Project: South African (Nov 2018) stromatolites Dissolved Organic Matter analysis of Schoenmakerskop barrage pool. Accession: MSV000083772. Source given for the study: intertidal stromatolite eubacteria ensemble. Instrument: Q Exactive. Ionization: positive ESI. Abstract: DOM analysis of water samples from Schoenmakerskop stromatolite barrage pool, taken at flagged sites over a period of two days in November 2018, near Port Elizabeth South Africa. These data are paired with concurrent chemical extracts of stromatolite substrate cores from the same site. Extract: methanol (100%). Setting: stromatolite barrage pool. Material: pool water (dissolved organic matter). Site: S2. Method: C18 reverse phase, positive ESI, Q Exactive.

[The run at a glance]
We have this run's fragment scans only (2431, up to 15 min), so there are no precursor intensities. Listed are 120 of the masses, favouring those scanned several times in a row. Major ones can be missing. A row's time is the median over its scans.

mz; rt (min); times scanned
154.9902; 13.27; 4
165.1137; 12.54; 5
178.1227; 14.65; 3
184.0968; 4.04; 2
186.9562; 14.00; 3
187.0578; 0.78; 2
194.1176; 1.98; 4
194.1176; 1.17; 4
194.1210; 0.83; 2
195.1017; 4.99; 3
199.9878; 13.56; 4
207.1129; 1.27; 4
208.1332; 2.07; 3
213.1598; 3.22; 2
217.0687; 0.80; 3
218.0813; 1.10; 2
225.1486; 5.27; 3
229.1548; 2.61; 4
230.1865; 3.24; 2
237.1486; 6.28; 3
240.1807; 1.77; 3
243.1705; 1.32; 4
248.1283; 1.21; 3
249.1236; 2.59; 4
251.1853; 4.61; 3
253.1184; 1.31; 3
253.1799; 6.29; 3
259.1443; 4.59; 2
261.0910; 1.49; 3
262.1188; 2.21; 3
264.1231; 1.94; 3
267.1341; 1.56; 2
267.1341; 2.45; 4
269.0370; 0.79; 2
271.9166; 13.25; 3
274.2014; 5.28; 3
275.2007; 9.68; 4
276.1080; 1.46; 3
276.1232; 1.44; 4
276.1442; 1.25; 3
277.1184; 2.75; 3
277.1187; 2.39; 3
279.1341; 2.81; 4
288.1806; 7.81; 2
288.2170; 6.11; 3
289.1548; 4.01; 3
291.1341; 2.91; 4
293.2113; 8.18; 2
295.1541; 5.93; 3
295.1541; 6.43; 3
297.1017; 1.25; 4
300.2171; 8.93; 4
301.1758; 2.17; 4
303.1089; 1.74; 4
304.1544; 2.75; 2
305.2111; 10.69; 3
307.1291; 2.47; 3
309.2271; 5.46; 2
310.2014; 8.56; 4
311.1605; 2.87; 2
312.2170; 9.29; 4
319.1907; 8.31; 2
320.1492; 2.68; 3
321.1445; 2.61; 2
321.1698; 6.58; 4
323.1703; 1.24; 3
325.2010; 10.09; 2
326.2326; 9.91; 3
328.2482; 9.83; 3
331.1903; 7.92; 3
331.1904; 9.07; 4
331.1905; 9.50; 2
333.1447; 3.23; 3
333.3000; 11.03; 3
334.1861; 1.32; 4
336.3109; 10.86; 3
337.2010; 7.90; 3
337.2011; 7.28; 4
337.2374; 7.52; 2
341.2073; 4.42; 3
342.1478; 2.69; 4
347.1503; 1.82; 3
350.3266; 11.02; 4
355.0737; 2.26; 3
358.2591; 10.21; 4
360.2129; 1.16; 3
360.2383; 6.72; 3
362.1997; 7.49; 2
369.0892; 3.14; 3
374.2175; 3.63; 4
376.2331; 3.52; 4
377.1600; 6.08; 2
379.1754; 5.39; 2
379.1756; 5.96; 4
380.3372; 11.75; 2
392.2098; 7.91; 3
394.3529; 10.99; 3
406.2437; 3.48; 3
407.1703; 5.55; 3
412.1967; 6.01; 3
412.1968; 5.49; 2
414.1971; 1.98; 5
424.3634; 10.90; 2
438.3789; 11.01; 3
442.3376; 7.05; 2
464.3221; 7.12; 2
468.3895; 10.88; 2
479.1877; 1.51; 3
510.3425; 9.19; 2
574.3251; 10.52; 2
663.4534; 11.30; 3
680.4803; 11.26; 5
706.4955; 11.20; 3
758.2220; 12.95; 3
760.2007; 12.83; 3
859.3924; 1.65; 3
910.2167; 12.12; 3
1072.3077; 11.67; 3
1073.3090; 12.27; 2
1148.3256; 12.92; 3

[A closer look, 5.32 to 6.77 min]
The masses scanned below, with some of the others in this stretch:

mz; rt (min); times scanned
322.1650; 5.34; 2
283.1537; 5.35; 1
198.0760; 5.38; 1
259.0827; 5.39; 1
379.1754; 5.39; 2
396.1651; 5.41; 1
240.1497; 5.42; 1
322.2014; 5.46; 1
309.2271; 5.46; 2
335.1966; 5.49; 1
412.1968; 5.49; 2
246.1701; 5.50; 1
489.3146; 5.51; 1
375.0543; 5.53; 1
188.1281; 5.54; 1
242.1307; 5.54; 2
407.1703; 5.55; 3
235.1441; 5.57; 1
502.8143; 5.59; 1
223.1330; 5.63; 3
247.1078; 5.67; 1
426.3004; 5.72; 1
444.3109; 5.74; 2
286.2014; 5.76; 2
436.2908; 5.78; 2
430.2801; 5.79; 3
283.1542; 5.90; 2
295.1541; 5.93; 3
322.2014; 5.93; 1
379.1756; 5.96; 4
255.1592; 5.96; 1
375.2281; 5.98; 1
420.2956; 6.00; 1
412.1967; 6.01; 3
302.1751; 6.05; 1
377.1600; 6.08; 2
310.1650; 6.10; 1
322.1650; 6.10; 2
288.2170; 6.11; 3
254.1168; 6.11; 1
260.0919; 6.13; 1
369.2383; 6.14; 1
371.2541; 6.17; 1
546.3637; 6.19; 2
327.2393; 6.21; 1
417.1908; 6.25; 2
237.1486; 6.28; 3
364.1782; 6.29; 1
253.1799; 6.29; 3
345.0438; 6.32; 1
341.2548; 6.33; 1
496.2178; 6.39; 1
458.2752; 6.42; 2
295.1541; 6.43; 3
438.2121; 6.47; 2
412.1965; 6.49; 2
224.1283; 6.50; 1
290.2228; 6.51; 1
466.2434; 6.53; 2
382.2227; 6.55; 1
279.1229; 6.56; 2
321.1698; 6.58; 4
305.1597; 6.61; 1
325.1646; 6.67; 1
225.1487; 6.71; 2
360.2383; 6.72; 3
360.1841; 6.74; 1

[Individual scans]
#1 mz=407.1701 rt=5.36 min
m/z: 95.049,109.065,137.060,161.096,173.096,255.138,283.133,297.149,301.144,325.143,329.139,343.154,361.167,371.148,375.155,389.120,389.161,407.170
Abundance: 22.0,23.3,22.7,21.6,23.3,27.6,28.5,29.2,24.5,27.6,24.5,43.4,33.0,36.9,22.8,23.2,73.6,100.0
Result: Ion C21H27O8+, likely [M+H]+ of C21H26O8; structure open. Likely class: Prenol lipids.
Peak formulas, by exact mass: m/z 95.049 C6H7O+; m/z 109.065 C7H9O+; m/z 137.060 C8H9O2+; m/z 161.096 C11H13O+; m/z 173.096 C12H13O+; m/z 255.138 C17H19O2+ (C4H8O6 lost); m/z 283.133 C18H19O3+ (C3H8O5 lost); m/z 297.149 C19H21O3+ (C2H6O5 lost); m/z 301.144 C18H21O4+ (C3H6O4 lost); m/z 325.143 C20H21O4+; m/z 343.154 C20H23O5+ (CH2O2 + H2O lost); m/z 371.148 C21H23O6+ (2 H2O lost); m/z 407.170 precursor

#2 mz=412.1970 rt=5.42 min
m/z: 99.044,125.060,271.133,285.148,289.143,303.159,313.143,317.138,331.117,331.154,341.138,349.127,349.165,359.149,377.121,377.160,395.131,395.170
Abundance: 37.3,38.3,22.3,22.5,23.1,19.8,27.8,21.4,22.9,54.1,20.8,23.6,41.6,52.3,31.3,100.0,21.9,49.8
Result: Ion C20H30NO8+, likely [M+NH4]+ of C20H26O8; structure open.
Peak formulas, by exact mass: m/z 99.044 C5H7O2+; m/z 125.060 C7H9O2+; m/z 271.133 C17H19O3+; m/z 285.148 C18H21O3+; m/z 289.143 C17H21O4+ (C3H9NO4 lost); m/z 303.159 C18H23O4+ (C2H7NO4 lost); m/z 313.143 C19H21O4+; m/z 317.138 C18H21O5+; m/z 331.117 C18H19O6+; m/z 331.154 C19H23O5+; m/z 341.138 C20H21O5+; m/z 349.165 C19H25O6+ (CH5NO2 lost); m/z 359.149 C20H23O6+ (2 H2O + NH3 lost); m/z 377.160 C20H25O7+ (H2O + NH3 lost); m/z 395.170 C20H27O8+ (NH3 lost)

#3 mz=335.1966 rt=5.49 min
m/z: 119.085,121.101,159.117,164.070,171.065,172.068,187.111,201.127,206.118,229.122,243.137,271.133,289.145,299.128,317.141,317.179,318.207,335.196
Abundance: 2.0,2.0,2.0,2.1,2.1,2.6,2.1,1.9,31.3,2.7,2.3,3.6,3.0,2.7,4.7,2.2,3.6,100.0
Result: Likely calcium adduct ion: CaC12H31N4O4+.

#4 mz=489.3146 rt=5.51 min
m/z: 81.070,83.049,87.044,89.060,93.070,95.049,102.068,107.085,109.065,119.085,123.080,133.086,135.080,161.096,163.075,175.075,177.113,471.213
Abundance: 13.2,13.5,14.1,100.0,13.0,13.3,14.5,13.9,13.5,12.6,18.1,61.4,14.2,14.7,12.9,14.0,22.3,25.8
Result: Tentative composition C29H46O4P+. The call may need more than this one scan.

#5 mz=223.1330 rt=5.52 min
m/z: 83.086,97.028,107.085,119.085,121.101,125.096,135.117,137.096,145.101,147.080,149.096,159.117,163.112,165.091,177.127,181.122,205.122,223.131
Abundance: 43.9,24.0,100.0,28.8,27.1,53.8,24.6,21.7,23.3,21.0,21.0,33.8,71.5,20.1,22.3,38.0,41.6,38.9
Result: Level 3: related to the [M+H-H2O]+ ion of 2-(6-hydroxy-6-methyloctyl)-2H-furan-5-one, CCC(C)(O)CCCCCC1C=CC(=O)O1, with +O -H2 (+13.9793 Da). That gives C13H19O3+. The scaffold is a hypothesis.
Peak formulas, by exact mass: m/z 83.086 C6H11+ (C7H8O3 lost); m/z 97.028 C5H5O2+ (C8H14O lost); m/z 107.085 C8H11+ (C5H8O3 lost); m/z 119.085 C9H11+ (C4H8O3 lost); m/z 125.096 C8H13O+ (C5H6O2 lost); m/z 135.117 C10H15+ (C3H4O3 lost); m/z 137.096 C9H13O+ (C4H6O2 lost); m/z 145.101 C11H13+ (C2H6O3 lost); m/z 147.080 C10H11O+ (C3H8O2 lost); m/z 149.096 C10H13O+ (C3H6O2 lost); m/z 163.112 C11H15O+ (C2H4O2 lost); m/z 177.127 C12H17O+ (CH2O2 lost); m/z 205.122 C13H17O2+ (H2O lost); m/z 223.131 precursor

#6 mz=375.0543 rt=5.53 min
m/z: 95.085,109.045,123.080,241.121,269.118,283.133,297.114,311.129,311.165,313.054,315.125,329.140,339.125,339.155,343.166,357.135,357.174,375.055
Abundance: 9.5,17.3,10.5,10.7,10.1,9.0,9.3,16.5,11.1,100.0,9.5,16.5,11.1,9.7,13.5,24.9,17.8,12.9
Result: Tentative composition C18H13ClFN2O4+.

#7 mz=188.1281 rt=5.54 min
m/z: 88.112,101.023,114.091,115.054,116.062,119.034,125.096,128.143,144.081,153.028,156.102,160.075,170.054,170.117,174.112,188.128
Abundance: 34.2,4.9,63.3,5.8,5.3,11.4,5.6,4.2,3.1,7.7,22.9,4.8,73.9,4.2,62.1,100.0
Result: Ion C9H18NO3+, likely [M+H]+ of C9H17NO3; structure open.
Peak formulas, by exact mass: m/z 88.112 C5H14N+ (C4H4O3 lost); m/z 101.023 C4H5O3+ (C5H13N lost); m/z 114.091 C6H12NO+ (C3H6O2 lost); m/z 125.096 C8H13O+ (CH5NO2 lost); m/z 156.102 C8H14NO2+ (CH4O lost); m/z 170.117 C9H16NO2+ (H2O lost); m/z 174.112 C8H16NO3+ (CH2 lost); m/z 188.128 precursor
Chance of each structure for C9H17NO3 [M+H]+: methyl 3-(3-methylbutylamino)-3-oxopropanoate, COC(=O)CC(=O)NCCC(C)C, p=0.11; other, p=0.89

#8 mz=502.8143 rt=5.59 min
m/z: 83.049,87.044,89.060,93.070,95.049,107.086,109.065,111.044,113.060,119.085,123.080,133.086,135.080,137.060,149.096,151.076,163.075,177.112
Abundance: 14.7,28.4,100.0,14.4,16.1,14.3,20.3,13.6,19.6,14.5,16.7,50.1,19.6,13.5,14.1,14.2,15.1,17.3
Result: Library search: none. No formula scored well. Small ions: 151.076 C9H11O2+, 149.096 C10H13O+, 137.060 C8H9O2+, 135.080 C9H11O+, 133.086 C6H13O3+, 123.080 C8H11O+, 119.085 C9H11+, 113.060 C6H9O2+, 111.044 C6H7O2+, 109.065 C7H9O+, 107.086 C8H11+, 95.049 C6H7O+, 93.070 C7H9+, 89.060 C4H9O2+, 87.044 C4H7O2+, 83.049 C5H7O+. Commonly read as 133.086 (polyethylene glycol unit), 89.060 (polyethylene glycol unit), though other structures fit.

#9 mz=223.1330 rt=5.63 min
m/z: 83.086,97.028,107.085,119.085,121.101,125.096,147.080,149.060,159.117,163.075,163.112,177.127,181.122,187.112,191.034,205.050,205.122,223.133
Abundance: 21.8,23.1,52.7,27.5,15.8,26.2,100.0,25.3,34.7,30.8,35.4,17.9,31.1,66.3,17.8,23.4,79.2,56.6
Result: Composition C13H19O3+; not identified further.
Peak formulas, by exact mass: m/z 83.086 C6H11+ (C7H8O3 lost); m/z 97.028 C5H5O2+ (C8H14O lost); m/z 107.085 C8H11+ (C5H8O3 lost); m/z 119.085 C9H11+ (C4H8O3 lost); m/z 125.096 C8H13O+ (C5H6O2 lost); m/z 147.080 C10H11O+ (C3H8O2 lost); m/z 149.060 C9H9O2+ (C4H10O lost); m/z 159.117 C12H15+ (CH2O2 + H2O lost); m/z 163.075 C10H11O2+ (C3H8O lost); m/z 163.112 C11H15O+ (C2H4O2 lost); m/z 177.127 C12H17O+ (CH2O2 lost); m/z 181.122 C11H17O2+ (C2H2O lost); m/z 187.112 C13H15O+ (2 H2O lost); m/z 205.122 C13H17O2+ (H2O lost); m/z 223.133 precursor

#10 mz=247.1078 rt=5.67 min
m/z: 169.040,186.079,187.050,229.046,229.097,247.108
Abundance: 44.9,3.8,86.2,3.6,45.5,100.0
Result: Ion C13H15N2O3+, likely [M+H]+ of C13H14N2O3; structure open.
Peak formulas, by exact mass: m/z 187.050 C10H7N2O2+ (C3H8O lost); m/z 229.097 C13H13N2O2+ (H2O lost); m/z 247.108 precursor

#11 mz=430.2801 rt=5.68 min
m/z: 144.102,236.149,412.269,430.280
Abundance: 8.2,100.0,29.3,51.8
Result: Ion C22H40NO7+, likely [M+H]+ of C22H39NO7; structure open.
Peak formulas, by exact mass: m/z 144.102 C7H14NO2+; m/z 236.149 C10H22NO5+ (C12H18O2 lost); m/z 412.269 C22H38NO6+ (H2O lost); m/z 430.280 precursor

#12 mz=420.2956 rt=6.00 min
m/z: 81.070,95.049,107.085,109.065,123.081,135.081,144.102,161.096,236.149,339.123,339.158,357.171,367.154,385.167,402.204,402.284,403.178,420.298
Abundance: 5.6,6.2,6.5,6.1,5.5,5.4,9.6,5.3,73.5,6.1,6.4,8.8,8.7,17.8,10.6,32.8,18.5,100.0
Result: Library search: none. Ranked ion formulas (unconfirmed): C21H42NO7+, score 0.88. The first would be C21H41NO7 as [M+H]+. If C21H42NO7+: assigned product ions: 402.284 C21H40NO6+, 236.149 C10H22NO5+, 161.096 C11H13O+, 144.102 C7H14NO2+, 135.081 C9H11O+, 123.081 C8H11O+, 109.065 C7H9O+, 107.085 C8H11+, 95.049 C6H7O+, 81.070 C6H9+. Losses from the precursor: H2O to 402.284.

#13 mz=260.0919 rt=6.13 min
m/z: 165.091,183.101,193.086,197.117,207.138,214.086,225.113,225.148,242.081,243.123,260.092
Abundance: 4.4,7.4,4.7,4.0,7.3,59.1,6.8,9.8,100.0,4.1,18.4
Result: Ion C14H14NO4+, likely [M+H]+ of C14H13NO4; structure open.
Peak formulas, by exact mass: m/z 193.086 C11H13O3+ (C3HNO lost); m/z 214.086 C13H12NO2+ (CH2O2 lost); m/z 242.081 C14H12NO3+ (H2O lost); m/z 260.092 precursor

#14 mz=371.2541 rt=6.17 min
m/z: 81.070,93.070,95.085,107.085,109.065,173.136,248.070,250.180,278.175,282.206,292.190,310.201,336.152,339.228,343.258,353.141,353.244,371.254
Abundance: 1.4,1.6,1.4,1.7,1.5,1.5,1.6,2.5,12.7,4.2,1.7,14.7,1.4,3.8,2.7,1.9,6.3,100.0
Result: Tentative composition C19H35N2O5+.
Peak formulas, by exact mass: m/z 81.070 C6H9+; m/z 93.070 C7H9+; m/z 95.085 C7H11+; m/z 107.085 C8H11+; m/z 109.065 C7H9O+; m/z 250.180 C15H24NO2+ (C4H11NO3 lost); m/z 278.175 C16H24NO3+; m/z 282.206 C16H28NO3+ (C3H7NO2 lost); m/z 292.190 C17H26NO3+; m/z 310.201 C17H28NO4+ (C2H7NO lost); m/z 339.228 C18H31N2O4+ (CH4O lost); m/z 343.258 C18H35N2O4+ (CO lost); m/z 353.244 C19H33N2O4+ (H2O lost); m/z 371.254 precursor

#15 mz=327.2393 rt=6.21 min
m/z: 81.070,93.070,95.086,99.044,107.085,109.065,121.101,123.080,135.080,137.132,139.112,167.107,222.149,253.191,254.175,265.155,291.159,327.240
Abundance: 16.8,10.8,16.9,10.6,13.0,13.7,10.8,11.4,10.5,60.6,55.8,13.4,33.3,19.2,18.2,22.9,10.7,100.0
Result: Formula only (level 4): C16H30N4O3, [M+H]+.
Peak formulas, by exact mass: m/z 81.070 C6H9+; m/z 93.070 C7H9+; m/z 95.086 C7H11+; m/z 99.044 C5H7O2+; m/z 107.085 C8H11+; m/z 109.065 C7H9O+; m/z 123.080 C8H11O+; m/z 135.080 C9H11O+ (C7H20N4O2 lost); m/z 137.132 C10H17+ (C6H14N4O3 lost); m/z 139.112 C9H15O+ (C7H16N4O2 lost); m/z 167.107 C10H15O2+ (C6H16N4O lost); m/z 222.149 C13H20NO2+ (C3H11N3O lost); m/z 253.191 C14H25N2O2+ (C2H6N2O lost); m/z 254.175 C14H24NO3+ (C2H7N3 lost); m/z 327.240 precursor

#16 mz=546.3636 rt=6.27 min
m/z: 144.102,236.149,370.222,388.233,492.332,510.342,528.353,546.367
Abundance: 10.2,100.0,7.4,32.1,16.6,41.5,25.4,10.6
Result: Ion C28H52NO9+, likely [M+H]+ of C28H51NO9; structure open.
Peak formulas, by exact mass: m/z 144.102 C7H14NO2+; m/z 236.149 C10H22NO5+; m/z 370.222 C19H32NO6+ (C9H20O3 lost); m/z 388.233 C19H34NO7+ (C9H18O2 lost); m/z 492.332 C28H46NO6+ (3 H2O lost); m/z 510.342 C28H48NO7+ (2 H2O lost); m/z 528.353 C28H50NO8+ (H2O lost); m/z 546.367 precursor

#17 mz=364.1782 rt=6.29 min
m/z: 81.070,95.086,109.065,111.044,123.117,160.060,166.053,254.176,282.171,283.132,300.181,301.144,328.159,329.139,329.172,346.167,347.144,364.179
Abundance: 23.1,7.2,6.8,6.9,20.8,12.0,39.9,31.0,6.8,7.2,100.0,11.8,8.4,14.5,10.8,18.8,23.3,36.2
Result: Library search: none. Ranked ion formulas (unconfirmed): C16H30NO6S+, score 0.09. Losses from the precursor: H2O to 346.167. Small ions: 160.060 C6H10NO4+, 123.117 C9H15+, 111.044 C6H7O2+, 109.065 C7H9O+, 95.086 C7H11+, 81.070 C6H9+.

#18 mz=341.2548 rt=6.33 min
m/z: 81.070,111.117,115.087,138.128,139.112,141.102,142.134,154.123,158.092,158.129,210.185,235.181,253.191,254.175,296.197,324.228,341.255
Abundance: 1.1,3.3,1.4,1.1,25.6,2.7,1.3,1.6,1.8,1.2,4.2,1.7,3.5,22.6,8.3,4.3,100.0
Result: Ion C17H33N4O3+, likely [M+H]+ of C17H32N4O3; structure open.
Peak formulas, by exact mass: m/z 81.070 C6H9+; m/z 111.117 C8H15+; m/z 115.087 C5H11N2O+; m/z 138.128 C9H16N+; m/z 139.112 C9H15O+; m/z 141.102 C7H13N2O+; m/z 142.134 C7H16N3+ (C10H17NO3 lost); m/z 154.123 C9H16NO+ (C8H17N3O2 lost); m/z 158.092 C6H12N3O2+ (C11H21NO lost); m/z 158.129 C7H16N3O+ (C10H17NO2 lost); m/z 210.185 C13H24NO+ (C4H9N3O2 lost); m/z 235.181 C14H23N2O+ (C3H10N2O2 lost); m/z 253.191 C14H25N2O2+ (C3H8N2O lost); m/z 254.175 C14H24NO3+ (C3H9N3 lost); m/z 296.197 C15H26N3O3+ (C2H7N lost); m/z 324.228 C17H30N3O3+ (NH3 lost); m/z 341.255 precursor

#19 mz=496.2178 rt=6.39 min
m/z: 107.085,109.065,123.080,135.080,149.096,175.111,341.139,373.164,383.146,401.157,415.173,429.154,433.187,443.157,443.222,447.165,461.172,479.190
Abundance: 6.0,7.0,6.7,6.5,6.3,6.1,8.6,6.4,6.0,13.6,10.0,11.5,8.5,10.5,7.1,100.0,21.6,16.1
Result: Ion C24H34NO10+, likely [M+NH4]+ of C24H30O10; structure open.
Peak formulas, by exact mass: m/z 107.085 C8H11+; m/z 109.065 C7H9O+; m/z 123.080 C8H11O+; m/z 135.080 C9H11O+; m/z 149.096 C10H13O+; m/z 175.111 C12H15O+; m/z 373.164 C21H25O6+ (C3H9NO4 lost); m/z 429.154 C23H25O8+; m/z 433.187 C23H29O8+ (CH5NO2 lost); m/z 447.165 C23H27O9+; m/z 479.190 C24H31O10+ (NH3 lost)

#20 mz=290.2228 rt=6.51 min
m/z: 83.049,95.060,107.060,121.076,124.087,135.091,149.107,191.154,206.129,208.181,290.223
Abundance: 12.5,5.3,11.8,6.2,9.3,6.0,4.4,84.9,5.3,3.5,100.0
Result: C17H28N3O+ fits the precursor's mass; [M+H]+ of C17H27N3O. Structure not assigned.
Peak formulas, by exact mass: m/z 83.049 C5H7O+; m/z 95.060 C5H7N2+ (C12H21NO lost); m/z 107.060 C6H7N2+ (C11H21NO lost); m/z 121.076 C7H9N2+ (C10H19NO lost); m/z 124.087 C6H10N3+ (C11H18O lost); m/z 135.091 C8H11N2+ (C9H17NO lost); m/z 149.107 C9H13N2+ (C8H15NO lost); m/z 191.154 C12H19N2+ (C5H9NO lost); m/z 206.129 C11H16N3O+ (C6H12 lost); m/z 208.181 C12H22N3+ (C5H6O lost); m/z 290.223 precursor

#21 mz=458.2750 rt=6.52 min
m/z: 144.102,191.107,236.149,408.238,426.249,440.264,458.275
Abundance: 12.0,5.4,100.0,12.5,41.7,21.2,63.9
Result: Composition C23H40NO8+; not identified further.
Peak formulas, by exact mass: m/z 144.102 C7H14NO2+; m/z 191.107 C12H15O2+; m/z 236.149 C10H22NO5+; m/z 408.238 C22H34NO6+; m/z 426.249 C22H36NO7+ (CH4O lost); m/z 440.264 C23H38NO7+ (H2O lost); m/z 458.275 precursor

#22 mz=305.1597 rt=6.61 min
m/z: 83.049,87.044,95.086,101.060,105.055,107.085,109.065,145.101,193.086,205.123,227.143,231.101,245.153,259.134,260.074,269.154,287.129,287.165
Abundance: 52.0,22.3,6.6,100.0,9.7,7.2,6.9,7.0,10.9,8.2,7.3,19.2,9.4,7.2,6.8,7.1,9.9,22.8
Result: Ion C14H25O7+, likely [M+H]+ of C14H24O7; structure open.
Peak formulas, by exact mass: m/z 83.049 C5H7O+; m/z 87.044 C4H7O2+; m/z 95.086 C7H11+; m/z 101.060 C5H9O2+; m/z 105.055 C4H9O3+; m/z 107.085 C8H11+ (C6H14O7 lost); m/z 109.065 C7H9O+ (C7H16O6 lost); m/z 145.101 C11H13+; m/z 193.086 C11H13O3+; m/z 205.123 C13H17O2+

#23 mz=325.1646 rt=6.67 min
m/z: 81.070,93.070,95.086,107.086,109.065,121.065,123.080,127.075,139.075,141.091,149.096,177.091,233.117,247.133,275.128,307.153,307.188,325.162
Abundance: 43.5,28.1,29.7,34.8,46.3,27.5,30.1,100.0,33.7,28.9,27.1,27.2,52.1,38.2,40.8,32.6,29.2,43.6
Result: Ion C17H25O6+, likely [M+H]+ of C17H24O6; structure open.
Peak formulas, by exact mass: m/z 81.070 C6H9+; m/z 93.070 C7H9+; m/z 95.086 C7H11+; m/z 107.086 C8H11+; m/z 109.065 C7H9O+; m/z 121.065 C8H9O+; m/z 123.080 C8H11O+; m/z 127.075 C7H11O2+ (C10H14O4 lost); m/z 139.075 C8H11O2+ (C9H14O4 lost); m/z 141.091 C8H13O2+ (C9H12O4 lost); m/z 149.096 C10H13O+ (C7H12O5 lost); m/z 177.091 C11H13O2+ (C6H12O4 lost); m/z 233.117 C14H17O3+ (C3H8O3 lost); m/z 247.133 C15H19O3+ (C2H6O3 lost); m/z 275.128 C16H19O4+; m/z 307.153 C17H23O5+ (H2O lost); m/z 325.162 precursor

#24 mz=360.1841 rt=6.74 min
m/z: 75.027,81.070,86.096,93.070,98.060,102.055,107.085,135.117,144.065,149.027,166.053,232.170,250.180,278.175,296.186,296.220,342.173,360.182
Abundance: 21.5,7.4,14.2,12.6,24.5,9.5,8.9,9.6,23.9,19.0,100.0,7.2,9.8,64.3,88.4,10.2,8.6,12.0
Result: Composition C17H30NO5S+; not identified further. Likely class: Carboxylic acids and derivatives.
Peak formulas, by exact mass: m/z 75.027 C3H7S+; m/z 81.070 C6H9+; m/z 86.096 C5H12N+; m/z 93.070 C7H9+; m/z 98.060 C5H8NO+; m/z 102.055 C4H8NO2+; m/z 107.085 C8H11+; m/z 135.117 C10H15+; m/z 144.065 C6H10NO3+; m/z 149.027 C5H9O3S+; m/z 166.053 C5H12NO3S+ (C12H18O2 lost); m/z 232.170 C15H22NO+; m/z 250.180 C15H24NO2+ (C2H6O3S lost); m/z 278.175 C16H24NO3+; m/z 296.186 C16H26NO4+ (CH4OS lost); m/z 342.173 C17H28NO4S+ (H2O lost); m/z 360.182 precursor
Chance of each structure for C17H29NO5S [M+H]+: CCC=CCC1C(O)CCC1CC(=O)NC(CCS(C)=O)C(=O)O (in silico), p=0.13; other, p=0.87

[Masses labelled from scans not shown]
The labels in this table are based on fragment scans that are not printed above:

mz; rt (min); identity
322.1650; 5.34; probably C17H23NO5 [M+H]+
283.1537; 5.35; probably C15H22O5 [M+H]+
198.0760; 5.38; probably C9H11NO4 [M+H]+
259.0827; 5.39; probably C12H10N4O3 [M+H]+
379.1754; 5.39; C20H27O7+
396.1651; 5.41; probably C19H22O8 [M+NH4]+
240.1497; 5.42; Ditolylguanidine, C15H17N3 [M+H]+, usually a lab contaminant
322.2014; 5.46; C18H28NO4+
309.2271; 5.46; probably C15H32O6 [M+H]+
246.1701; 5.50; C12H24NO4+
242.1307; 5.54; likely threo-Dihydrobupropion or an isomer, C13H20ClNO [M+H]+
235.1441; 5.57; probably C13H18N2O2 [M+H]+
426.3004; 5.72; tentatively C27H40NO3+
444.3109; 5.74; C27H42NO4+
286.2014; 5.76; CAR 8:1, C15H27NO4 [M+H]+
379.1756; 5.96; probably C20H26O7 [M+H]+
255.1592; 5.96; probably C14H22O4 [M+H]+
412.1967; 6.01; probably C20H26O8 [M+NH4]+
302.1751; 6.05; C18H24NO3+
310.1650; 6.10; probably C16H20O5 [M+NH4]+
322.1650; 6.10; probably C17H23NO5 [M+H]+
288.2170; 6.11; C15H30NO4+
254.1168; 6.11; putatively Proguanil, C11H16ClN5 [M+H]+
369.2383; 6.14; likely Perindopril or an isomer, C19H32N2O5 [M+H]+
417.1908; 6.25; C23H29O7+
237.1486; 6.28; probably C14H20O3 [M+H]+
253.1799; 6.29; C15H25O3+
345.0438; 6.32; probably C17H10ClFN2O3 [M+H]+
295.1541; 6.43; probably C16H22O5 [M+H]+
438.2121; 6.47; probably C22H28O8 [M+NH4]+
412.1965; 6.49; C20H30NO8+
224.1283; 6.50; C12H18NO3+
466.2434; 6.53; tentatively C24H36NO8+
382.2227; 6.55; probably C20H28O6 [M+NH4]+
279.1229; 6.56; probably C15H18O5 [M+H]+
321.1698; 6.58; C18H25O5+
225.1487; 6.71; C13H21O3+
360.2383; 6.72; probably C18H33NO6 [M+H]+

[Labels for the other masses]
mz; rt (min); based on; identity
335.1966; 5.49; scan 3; probably a calcium adduct ion
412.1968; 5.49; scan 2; probably C20H26O8 [M+NH4]+
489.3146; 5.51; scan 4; tentatively C29H46O4P+
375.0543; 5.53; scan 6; tentatively C18H13ClFN2O4+
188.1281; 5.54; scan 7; probably C9H17NO3 [M+H]+
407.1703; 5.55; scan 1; probably C21H26O8 [M+H]+
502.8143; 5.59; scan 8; not assigned
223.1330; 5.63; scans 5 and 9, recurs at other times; C13H19O3+ (perhaps background, or a peak's tail)
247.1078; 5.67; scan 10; probably C13H14N2O3 [M+H]+
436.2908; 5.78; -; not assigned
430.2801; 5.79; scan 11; probably C22H39NO7 [M+H]+
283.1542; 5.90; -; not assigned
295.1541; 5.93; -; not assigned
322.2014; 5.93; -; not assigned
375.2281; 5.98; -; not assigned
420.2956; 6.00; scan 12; not assigned
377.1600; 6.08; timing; probably [M+H-H2O]+ of the molecule that gives 412.1967 (C20H26O8)
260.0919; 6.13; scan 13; probably C14H13NO4 [M+H]+
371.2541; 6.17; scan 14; tentatively C19H35N2O5+
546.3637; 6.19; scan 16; probably C28H51NO9 [M+H]+
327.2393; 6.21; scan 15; probably C16H30N4O3 [M+H]+
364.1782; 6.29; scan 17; not assigned
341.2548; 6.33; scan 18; probably C17H32N4O3 [M+H]+
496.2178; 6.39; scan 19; probably C24H30O10 [M+NH4]+
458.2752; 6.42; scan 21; C23H40NO8+
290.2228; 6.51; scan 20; probably C17H27N3O [M+H]+
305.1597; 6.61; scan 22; probably C14H24O7 [M+H]+
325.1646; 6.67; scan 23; probably C17H24O6 [M+H]+
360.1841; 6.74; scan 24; C17H30NO5S+

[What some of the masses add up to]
- At 6.01 min, 2 masses probably come from one molecule, C20H26O8: 412.1967 [M+NH4]+ and 377.1600 [M+H-H2O]+.